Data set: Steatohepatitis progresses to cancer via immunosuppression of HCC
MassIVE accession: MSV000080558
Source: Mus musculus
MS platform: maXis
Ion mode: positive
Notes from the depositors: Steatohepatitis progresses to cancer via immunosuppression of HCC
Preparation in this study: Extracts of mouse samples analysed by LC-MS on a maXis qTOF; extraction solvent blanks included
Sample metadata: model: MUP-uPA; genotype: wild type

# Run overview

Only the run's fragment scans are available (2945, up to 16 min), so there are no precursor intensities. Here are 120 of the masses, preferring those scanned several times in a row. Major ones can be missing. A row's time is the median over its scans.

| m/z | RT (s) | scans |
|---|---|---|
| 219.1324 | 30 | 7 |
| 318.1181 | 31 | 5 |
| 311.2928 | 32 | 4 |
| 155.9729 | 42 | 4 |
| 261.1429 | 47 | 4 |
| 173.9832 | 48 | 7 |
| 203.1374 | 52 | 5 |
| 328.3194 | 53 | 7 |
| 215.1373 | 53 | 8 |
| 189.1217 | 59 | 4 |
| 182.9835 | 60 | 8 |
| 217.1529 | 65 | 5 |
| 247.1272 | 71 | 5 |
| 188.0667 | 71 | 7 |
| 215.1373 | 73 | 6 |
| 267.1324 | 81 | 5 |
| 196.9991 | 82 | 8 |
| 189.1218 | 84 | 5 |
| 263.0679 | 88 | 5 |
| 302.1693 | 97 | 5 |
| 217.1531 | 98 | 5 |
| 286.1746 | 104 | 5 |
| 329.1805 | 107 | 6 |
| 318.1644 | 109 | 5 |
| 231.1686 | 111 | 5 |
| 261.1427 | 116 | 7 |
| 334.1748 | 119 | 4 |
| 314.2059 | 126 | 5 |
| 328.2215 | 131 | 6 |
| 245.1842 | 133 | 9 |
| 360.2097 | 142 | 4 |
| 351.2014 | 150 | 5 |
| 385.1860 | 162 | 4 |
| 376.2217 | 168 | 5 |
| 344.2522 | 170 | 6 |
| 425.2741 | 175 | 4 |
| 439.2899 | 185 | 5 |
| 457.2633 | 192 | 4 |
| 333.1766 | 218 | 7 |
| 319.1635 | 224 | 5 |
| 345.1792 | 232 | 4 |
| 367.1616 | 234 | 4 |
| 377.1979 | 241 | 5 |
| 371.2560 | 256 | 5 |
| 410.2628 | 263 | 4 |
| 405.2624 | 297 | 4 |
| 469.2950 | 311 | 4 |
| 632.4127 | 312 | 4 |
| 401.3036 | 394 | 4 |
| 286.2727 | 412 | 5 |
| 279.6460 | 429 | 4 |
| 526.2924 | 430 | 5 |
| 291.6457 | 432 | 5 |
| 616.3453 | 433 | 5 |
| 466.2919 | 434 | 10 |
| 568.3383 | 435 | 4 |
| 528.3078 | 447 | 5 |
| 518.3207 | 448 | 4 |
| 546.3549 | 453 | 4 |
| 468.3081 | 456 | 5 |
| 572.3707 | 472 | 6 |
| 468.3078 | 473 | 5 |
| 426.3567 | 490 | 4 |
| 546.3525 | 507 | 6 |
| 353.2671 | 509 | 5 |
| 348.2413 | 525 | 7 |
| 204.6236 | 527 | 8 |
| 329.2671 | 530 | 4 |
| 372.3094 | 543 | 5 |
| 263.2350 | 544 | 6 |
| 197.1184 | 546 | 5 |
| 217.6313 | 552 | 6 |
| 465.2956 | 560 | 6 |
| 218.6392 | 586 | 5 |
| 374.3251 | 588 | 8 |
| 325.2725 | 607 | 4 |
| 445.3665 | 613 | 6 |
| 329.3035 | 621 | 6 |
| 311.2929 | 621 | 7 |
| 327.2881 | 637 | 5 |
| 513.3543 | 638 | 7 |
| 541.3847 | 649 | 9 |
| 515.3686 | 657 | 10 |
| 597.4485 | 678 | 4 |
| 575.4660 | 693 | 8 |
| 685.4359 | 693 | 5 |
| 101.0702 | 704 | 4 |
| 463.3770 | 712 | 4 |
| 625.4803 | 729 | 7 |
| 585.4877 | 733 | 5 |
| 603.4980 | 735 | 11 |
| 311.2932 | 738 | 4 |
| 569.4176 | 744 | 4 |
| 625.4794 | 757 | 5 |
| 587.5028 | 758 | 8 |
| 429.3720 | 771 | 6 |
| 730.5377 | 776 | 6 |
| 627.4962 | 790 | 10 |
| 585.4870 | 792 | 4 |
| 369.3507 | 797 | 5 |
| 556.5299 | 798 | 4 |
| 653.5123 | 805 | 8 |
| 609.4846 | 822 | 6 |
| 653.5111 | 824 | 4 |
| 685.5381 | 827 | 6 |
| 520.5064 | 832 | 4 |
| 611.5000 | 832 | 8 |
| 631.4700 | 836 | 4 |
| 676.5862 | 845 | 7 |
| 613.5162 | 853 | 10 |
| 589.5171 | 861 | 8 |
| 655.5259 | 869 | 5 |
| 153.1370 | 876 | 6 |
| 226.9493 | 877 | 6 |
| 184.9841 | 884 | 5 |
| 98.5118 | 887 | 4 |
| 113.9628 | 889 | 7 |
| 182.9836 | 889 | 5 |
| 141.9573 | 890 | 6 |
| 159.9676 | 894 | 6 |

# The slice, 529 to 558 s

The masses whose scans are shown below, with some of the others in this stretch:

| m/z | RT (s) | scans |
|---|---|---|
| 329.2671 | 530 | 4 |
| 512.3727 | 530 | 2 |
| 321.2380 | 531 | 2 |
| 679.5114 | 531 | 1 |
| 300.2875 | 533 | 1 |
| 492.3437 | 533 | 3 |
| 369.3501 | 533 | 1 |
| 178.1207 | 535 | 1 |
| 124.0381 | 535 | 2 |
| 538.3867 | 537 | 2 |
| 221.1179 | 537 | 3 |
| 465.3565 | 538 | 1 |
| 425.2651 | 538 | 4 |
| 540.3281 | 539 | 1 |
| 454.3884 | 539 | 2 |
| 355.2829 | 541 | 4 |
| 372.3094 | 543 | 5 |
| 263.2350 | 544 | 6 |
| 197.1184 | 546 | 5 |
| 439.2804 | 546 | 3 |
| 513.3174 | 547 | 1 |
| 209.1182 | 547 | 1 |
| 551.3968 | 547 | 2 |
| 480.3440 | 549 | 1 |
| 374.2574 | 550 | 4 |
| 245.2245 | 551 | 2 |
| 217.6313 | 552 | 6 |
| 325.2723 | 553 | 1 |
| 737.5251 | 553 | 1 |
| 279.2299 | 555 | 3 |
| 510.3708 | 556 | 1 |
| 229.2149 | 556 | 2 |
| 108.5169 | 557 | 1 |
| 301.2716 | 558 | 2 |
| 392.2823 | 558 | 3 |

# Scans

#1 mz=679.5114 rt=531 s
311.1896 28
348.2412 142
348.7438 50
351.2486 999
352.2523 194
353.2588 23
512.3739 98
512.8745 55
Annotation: Probably MG 16:1, C19H36O4, as [2M+Na]+. Another ion of the same compound would help confirm this.

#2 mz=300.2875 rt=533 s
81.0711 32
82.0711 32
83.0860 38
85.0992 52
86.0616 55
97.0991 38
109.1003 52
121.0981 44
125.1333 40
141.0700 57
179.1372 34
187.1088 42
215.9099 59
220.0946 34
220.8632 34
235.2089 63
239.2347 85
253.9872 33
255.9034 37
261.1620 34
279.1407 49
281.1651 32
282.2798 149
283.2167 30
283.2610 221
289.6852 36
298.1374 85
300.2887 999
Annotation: Ion formula C18H38NO2+; adduct and structure open.

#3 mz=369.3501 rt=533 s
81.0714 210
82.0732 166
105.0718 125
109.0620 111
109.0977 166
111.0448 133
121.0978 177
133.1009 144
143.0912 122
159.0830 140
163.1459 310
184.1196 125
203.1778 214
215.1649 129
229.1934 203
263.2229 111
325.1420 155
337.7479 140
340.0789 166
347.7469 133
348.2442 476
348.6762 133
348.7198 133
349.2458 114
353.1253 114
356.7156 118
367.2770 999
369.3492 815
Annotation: Ion formula C27H45+; adduct and structure open. This scan alone may not settle the call. Some main peaks are unassigned, so the spectrum may be mixed.

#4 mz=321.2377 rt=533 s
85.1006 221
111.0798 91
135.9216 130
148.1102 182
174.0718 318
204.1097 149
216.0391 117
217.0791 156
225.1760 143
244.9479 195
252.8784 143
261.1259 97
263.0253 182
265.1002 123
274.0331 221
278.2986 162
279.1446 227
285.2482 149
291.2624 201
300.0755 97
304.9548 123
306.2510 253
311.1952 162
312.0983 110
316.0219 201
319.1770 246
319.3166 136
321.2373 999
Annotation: Best ion formula, uncertain: C20H33O3+. This scan alone may not settle the call. Some main peaks are unassigned, so the spectrum may be mixed.

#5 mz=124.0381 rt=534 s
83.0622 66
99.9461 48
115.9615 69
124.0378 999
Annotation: Best ion formula, uncertain: C6H6NO2+. This scan alone may not settle the call.

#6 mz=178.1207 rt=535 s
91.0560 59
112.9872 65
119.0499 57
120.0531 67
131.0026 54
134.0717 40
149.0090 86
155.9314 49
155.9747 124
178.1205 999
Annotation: Ion formula C11H16NO+; adduct and structure open. This scan alone may not settle the call.

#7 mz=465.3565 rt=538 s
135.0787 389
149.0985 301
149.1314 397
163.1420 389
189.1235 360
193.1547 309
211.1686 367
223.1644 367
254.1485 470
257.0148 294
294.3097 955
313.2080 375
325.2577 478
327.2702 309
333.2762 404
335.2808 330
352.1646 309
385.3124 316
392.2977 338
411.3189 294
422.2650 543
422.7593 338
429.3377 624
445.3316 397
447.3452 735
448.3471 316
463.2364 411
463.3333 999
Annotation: Best ion formula, uncertain: C28H49O5+. Some main peaks are unassigned, so the spectrum may be mixed.

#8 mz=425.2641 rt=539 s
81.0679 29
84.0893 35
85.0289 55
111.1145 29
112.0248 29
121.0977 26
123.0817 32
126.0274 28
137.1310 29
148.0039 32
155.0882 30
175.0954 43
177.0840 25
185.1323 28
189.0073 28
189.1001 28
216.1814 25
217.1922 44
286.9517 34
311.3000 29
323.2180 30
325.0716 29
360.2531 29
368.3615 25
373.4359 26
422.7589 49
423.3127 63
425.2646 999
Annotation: Best ion formula, uncertain: C25H38NaO4+. Another ion of the same compound would help confirm this.

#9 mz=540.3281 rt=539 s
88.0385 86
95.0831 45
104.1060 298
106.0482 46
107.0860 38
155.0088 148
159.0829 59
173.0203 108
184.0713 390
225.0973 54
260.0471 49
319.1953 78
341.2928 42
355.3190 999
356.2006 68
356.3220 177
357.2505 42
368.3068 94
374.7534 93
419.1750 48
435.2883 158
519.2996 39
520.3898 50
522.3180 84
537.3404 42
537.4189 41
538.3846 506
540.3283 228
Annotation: Tentatively the lipid LPS 19:0 (C25H50NO9P, [M+H]+).
Annotated peaks: 540.3283 C25H51NO9P+ (precursor); 522.3180 C25H49NO8P+ loss of H2O; 357.2505 C20H38O3P+ loss of C5H13NO6; 355.3190 C22H43O3+ loss of C3H8NO6P; 184.0713 C5H15NO4P+; 173.0203 C3H10O6P+; 155.0088 C3H8O5P+; 106.0482 C3H8NO3+; 104.1060 C5H14NO+; 88.0385 C3H6NO2+

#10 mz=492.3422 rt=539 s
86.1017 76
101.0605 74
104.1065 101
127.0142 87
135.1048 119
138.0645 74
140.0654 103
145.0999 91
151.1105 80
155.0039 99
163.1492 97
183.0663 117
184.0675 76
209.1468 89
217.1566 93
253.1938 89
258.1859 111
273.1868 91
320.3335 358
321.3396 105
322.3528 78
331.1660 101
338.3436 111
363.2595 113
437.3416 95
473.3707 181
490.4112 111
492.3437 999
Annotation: Best ion formula, uncertain: C25H51NO6P+. This scan alone may not settle the call.

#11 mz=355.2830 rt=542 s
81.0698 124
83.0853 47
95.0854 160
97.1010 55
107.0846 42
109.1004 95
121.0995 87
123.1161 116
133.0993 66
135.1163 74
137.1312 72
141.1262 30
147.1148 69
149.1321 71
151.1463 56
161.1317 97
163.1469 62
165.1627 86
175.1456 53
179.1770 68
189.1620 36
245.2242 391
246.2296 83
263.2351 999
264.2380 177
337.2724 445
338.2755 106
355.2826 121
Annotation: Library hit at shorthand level: MG 18:2 | C21H38O4 | [M+H]+. Double-bond position and branching are not determined.
Annotated peaks: 355.2826 C21H39O4+ (precursor); 337.2724 C21H37O3+ loss of H2O; 263.2351 C18H31O+ loss of C3H8O3; 245.2242 C18H29+; 189.1620 C14H21+; 179.1770 C13H23+ loss of C8H16O4; 175.1456 C13H19+; 165.1627 C12H21+ loss of C9H18O4; 163.1469 C12H19+ loss of C9H20O4; 161.1317 C12H17+; 151.1463 C11H19+; 149.1321 C11H17+; 147.1148 C11H15+; 141.1262 C9H17O+; 137.1312 C10H17+; 135.1163 C10H15+; 133.0993 C10H13+; 123.1161 C9H15+; 121.0995 C9H13+; 109.1004 C8H13+; 107.0846 C8H11+; 97.1010 C7H13+; 95.0854 C7H11+; 83.0853 C6H11+; 81.0698 C6H9+

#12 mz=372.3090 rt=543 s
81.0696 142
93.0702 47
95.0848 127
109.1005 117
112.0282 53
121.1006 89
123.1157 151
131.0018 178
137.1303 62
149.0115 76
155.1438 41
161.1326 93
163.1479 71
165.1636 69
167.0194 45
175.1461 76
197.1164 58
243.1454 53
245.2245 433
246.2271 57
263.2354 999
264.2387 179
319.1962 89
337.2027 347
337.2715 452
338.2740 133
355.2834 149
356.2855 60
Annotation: Comes out with scan 11, and together they fit one molecule, C21H38O4, as [M+H]+ there and [M+NH4]+ here. So this ion is probably C21H42NO4+.
Annotated peaks: 355.2834 C21H39O4+ loss of NH3; 337.2715 C21H37O3+ loss of H2O + NH3; 263.2354 C18H31O+; 245.2245 C18H29+; 197.1164 C11H17O3+; 175.1461 C13H19+; 165.1636 C12H21+; 163.1479 C12H19+; 161.1326 C12H17+; 155.1438 C10H19O+; 137.1303 C10H17+; 123.1157 C9H15+; 121.1006 C9H13+; 109.1005 C8H13+; 95.0848 C7H11+; 93.0702 C7H9+; 81.0696 C6H9+

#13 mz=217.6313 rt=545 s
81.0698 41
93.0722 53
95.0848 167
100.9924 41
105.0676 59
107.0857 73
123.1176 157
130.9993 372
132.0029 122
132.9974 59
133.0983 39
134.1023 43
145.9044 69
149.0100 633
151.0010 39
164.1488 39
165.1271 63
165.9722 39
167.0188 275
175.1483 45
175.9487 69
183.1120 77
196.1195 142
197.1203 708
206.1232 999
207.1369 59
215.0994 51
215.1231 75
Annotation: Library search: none. Formula: undetermined.

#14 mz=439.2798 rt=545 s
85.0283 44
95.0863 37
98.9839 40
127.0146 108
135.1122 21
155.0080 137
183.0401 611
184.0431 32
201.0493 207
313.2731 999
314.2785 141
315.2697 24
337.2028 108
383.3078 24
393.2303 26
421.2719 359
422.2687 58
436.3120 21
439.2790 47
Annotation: [M+H]+ of C21H43O7P; a weak lead is CCCCCCCCCCCCCCCC(=O)OCC(O)COP(=O)(O)OCC or something close to it.
Annotated peaks: 439.2790 C21H44O7P+ (precursor); 421.2719 C21H42O6P+ loss of H2O; 313.2731 C19H37O3+ loss of C2H7O4P; 201.0493 C5H14O6P+; 183.0401 C5H12O5P+; 155.0080 C3H8O5P+; 127.0146 C2H8O4P+; 85.0283 C4H5O2+

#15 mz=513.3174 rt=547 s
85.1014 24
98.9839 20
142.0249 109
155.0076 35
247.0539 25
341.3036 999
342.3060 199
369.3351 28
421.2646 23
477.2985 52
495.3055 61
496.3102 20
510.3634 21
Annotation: Probably LPG 18:0, C24H49O9P, as [M+H]+.
Annotated peaks: 495.3055 C24H48O8P+ loss of H2O; 477.2985 C24H46O7P+ loss of 2 H2O; 341.3036 C21H41O3+ loss of C3H9O6P

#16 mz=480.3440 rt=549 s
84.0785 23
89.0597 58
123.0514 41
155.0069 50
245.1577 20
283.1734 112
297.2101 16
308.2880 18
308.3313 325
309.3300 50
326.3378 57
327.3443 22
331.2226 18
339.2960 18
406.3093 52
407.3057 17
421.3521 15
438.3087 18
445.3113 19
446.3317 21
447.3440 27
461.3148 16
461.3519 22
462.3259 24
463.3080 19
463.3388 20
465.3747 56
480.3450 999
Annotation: Best ion formula, uncertain: C24H51NO6P+.
Annotated peaks: 480.3450 C24H51NO6P+ (precursor); 406.3093 C21H45NO4P+ loss of C3H6O2; 326.3378 C21H44NO+ loss of C3H7O5P; 308.3313 C21H42N+ loss of C3H9O6P; 84.0785 C5H10N+

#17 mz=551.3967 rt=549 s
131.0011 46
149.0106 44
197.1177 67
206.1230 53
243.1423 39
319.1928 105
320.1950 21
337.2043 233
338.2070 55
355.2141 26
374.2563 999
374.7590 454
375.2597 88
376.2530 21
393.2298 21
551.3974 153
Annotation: Best ion formula, uncertain: C31H56N2O4P+. Another ion of the same compound would help confirm this.
Annotated peaks: 551.3974 C31H56N2O4P+ (precursor); 149.0106 C3H6N2O3P+

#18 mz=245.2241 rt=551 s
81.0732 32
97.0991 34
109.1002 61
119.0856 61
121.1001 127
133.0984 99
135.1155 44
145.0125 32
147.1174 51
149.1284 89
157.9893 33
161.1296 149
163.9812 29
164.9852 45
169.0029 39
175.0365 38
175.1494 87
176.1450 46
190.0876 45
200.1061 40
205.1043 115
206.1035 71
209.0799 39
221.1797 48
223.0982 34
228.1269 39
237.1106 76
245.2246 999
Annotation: Best ion formula, uncertain: C18H29+. This scan alone may not settle the call.

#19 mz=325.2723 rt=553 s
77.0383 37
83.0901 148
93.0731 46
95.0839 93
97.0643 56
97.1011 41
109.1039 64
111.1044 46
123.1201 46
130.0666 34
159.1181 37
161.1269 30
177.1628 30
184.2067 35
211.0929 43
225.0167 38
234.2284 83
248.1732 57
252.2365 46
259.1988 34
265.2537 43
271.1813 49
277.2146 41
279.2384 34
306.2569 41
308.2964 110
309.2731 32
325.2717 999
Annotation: Ion formula C20H37O3+; adduct and structure open. This scan alone may not settle the call.

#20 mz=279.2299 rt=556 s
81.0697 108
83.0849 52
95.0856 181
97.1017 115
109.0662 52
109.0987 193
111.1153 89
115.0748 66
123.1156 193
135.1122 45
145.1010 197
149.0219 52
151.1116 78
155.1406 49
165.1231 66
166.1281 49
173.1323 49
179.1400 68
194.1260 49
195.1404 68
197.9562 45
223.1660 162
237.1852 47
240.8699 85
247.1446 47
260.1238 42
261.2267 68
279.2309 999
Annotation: Best ion formula, uncertain: C18H31O2+.
Annotated peaks: 279.2309 C18H31O2+ (precursor); 237.1852 C15H25O2+ loss of C3H6; 223.1660 C14H23O2+ loss of C4H8; 155.1406 C10H19O+ loss of C8H12O; 151.1116 C10H15O+ loss of C8H16O; 145.1010 C11H13+; 123.1156 C9H15+ loss of C9H16O2; 115.0748 C6H11O2+ loss of C12H20; 111.1153 C8H15+ loss of C10H16O2; 97.1017 C7H13+ loss of C11H18O2; 95.0856 C7H11+ loss of C11H20O2; 83.0849 C6H11+ loss of C12H20O2; 81.0697 C6H9+ loss of C12H22O2

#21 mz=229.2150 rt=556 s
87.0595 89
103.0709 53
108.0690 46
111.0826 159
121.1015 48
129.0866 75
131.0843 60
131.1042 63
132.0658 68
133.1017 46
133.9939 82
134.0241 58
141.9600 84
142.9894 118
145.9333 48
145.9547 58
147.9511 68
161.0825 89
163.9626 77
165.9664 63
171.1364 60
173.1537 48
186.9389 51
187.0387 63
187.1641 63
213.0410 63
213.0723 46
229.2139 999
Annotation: Ion formula C14H29O2+; adduct and structure open. This scan alone may not settle the call.

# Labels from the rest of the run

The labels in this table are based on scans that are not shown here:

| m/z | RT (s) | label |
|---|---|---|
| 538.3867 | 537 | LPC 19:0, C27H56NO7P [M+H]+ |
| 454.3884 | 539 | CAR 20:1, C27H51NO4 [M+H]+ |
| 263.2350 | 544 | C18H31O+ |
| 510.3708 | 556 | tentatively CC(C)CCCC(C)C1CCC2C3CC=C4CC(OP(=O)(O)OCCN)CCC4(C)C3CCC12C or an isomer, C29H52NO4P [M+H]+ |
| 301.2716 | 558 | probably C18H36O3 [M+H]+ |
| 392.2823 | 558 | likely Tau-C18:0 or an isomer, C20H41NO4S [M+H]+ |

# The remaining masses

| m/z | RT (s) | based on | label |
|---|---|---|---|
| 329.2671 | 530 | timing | probably [M+H]+ of the molecule that gives 679.5114 (likely MG 16:1) |
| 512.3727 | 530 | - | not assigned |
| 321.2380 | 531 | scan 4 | tentatively C20H33O3+ (the spectrum may be mixed) |
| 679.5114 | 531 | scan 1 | likely MG 16:1, C19H36O4 [2M+Na]+ |
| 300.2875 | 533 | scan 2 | probably C18H38NO2+ |
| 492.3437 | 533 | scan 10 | tentatively C25H51NO6P+ |
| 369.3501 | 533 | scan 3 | probably C27H45+ (the spectrum may be mixed) |
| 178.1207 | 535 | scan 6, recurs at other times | probably C11H16NO+ (perhaps background, or a peak's tail) |
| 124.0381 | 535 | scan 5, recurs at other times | tentatively C6H6NO2+ (perhaps background, or a peak's tail) |
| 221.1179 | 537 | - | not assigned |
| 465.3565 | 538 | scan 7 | tentatively C28H49O5+ (the spectrum may be mixed) |
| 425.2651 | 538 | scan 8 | tentatively C25H38NaO4+ |
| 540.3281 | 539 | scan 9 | tentatively LPS 19:0, C25H50NO9P [M+H]+ |
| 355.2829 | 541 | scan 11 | putatively MG 18:2, C21H38O4 [M+H]+ |
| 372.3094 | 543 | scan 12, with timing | probably [M+NH4]+ of the molecule that gives 355.2829 (putatively MG 18:2) |
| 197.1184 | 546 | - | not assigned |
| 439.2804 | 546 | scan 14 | tentatively CCCCCCCCCCCCCCCC(=O)OCC(O)COP(=O)(O)OCC or an isomer, C21H43O7P [M+H]+ |
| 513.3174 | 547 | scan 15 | likely LPG 18:0, C24H49O9P [M+H]+ |
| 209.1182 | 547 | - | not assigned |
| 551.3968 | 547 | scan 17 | tentatively C31H56N2O4P+ |
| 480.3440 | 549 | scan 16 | tentatively C24H51NO6P+ |
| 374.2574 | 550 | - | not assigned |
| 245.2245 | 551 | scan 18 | tentatively C18H29+ |
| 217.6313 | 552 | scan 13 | not assigned |
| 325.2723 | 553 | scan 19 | probably C20H37O3+ |
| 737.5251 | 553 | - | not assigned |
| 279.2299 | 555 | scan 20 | tentatively C18H31O2+ |
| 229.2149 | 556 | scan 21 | probably C14H29O2+ |
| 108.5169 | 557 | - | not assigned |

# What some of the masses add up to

- At 531 s, 2 masses probably come from one molecule, likely MG 16:1 (C19H36O4): 679.5114 [2M+Na]+ and 329.2671 [M+H]+.
- At 541 s, 2 masses probably come from one molecule, putatively MG 18:2 (C21H38O4): 355.2829 [M+H]+ and 372.3094 [M+NH4]+.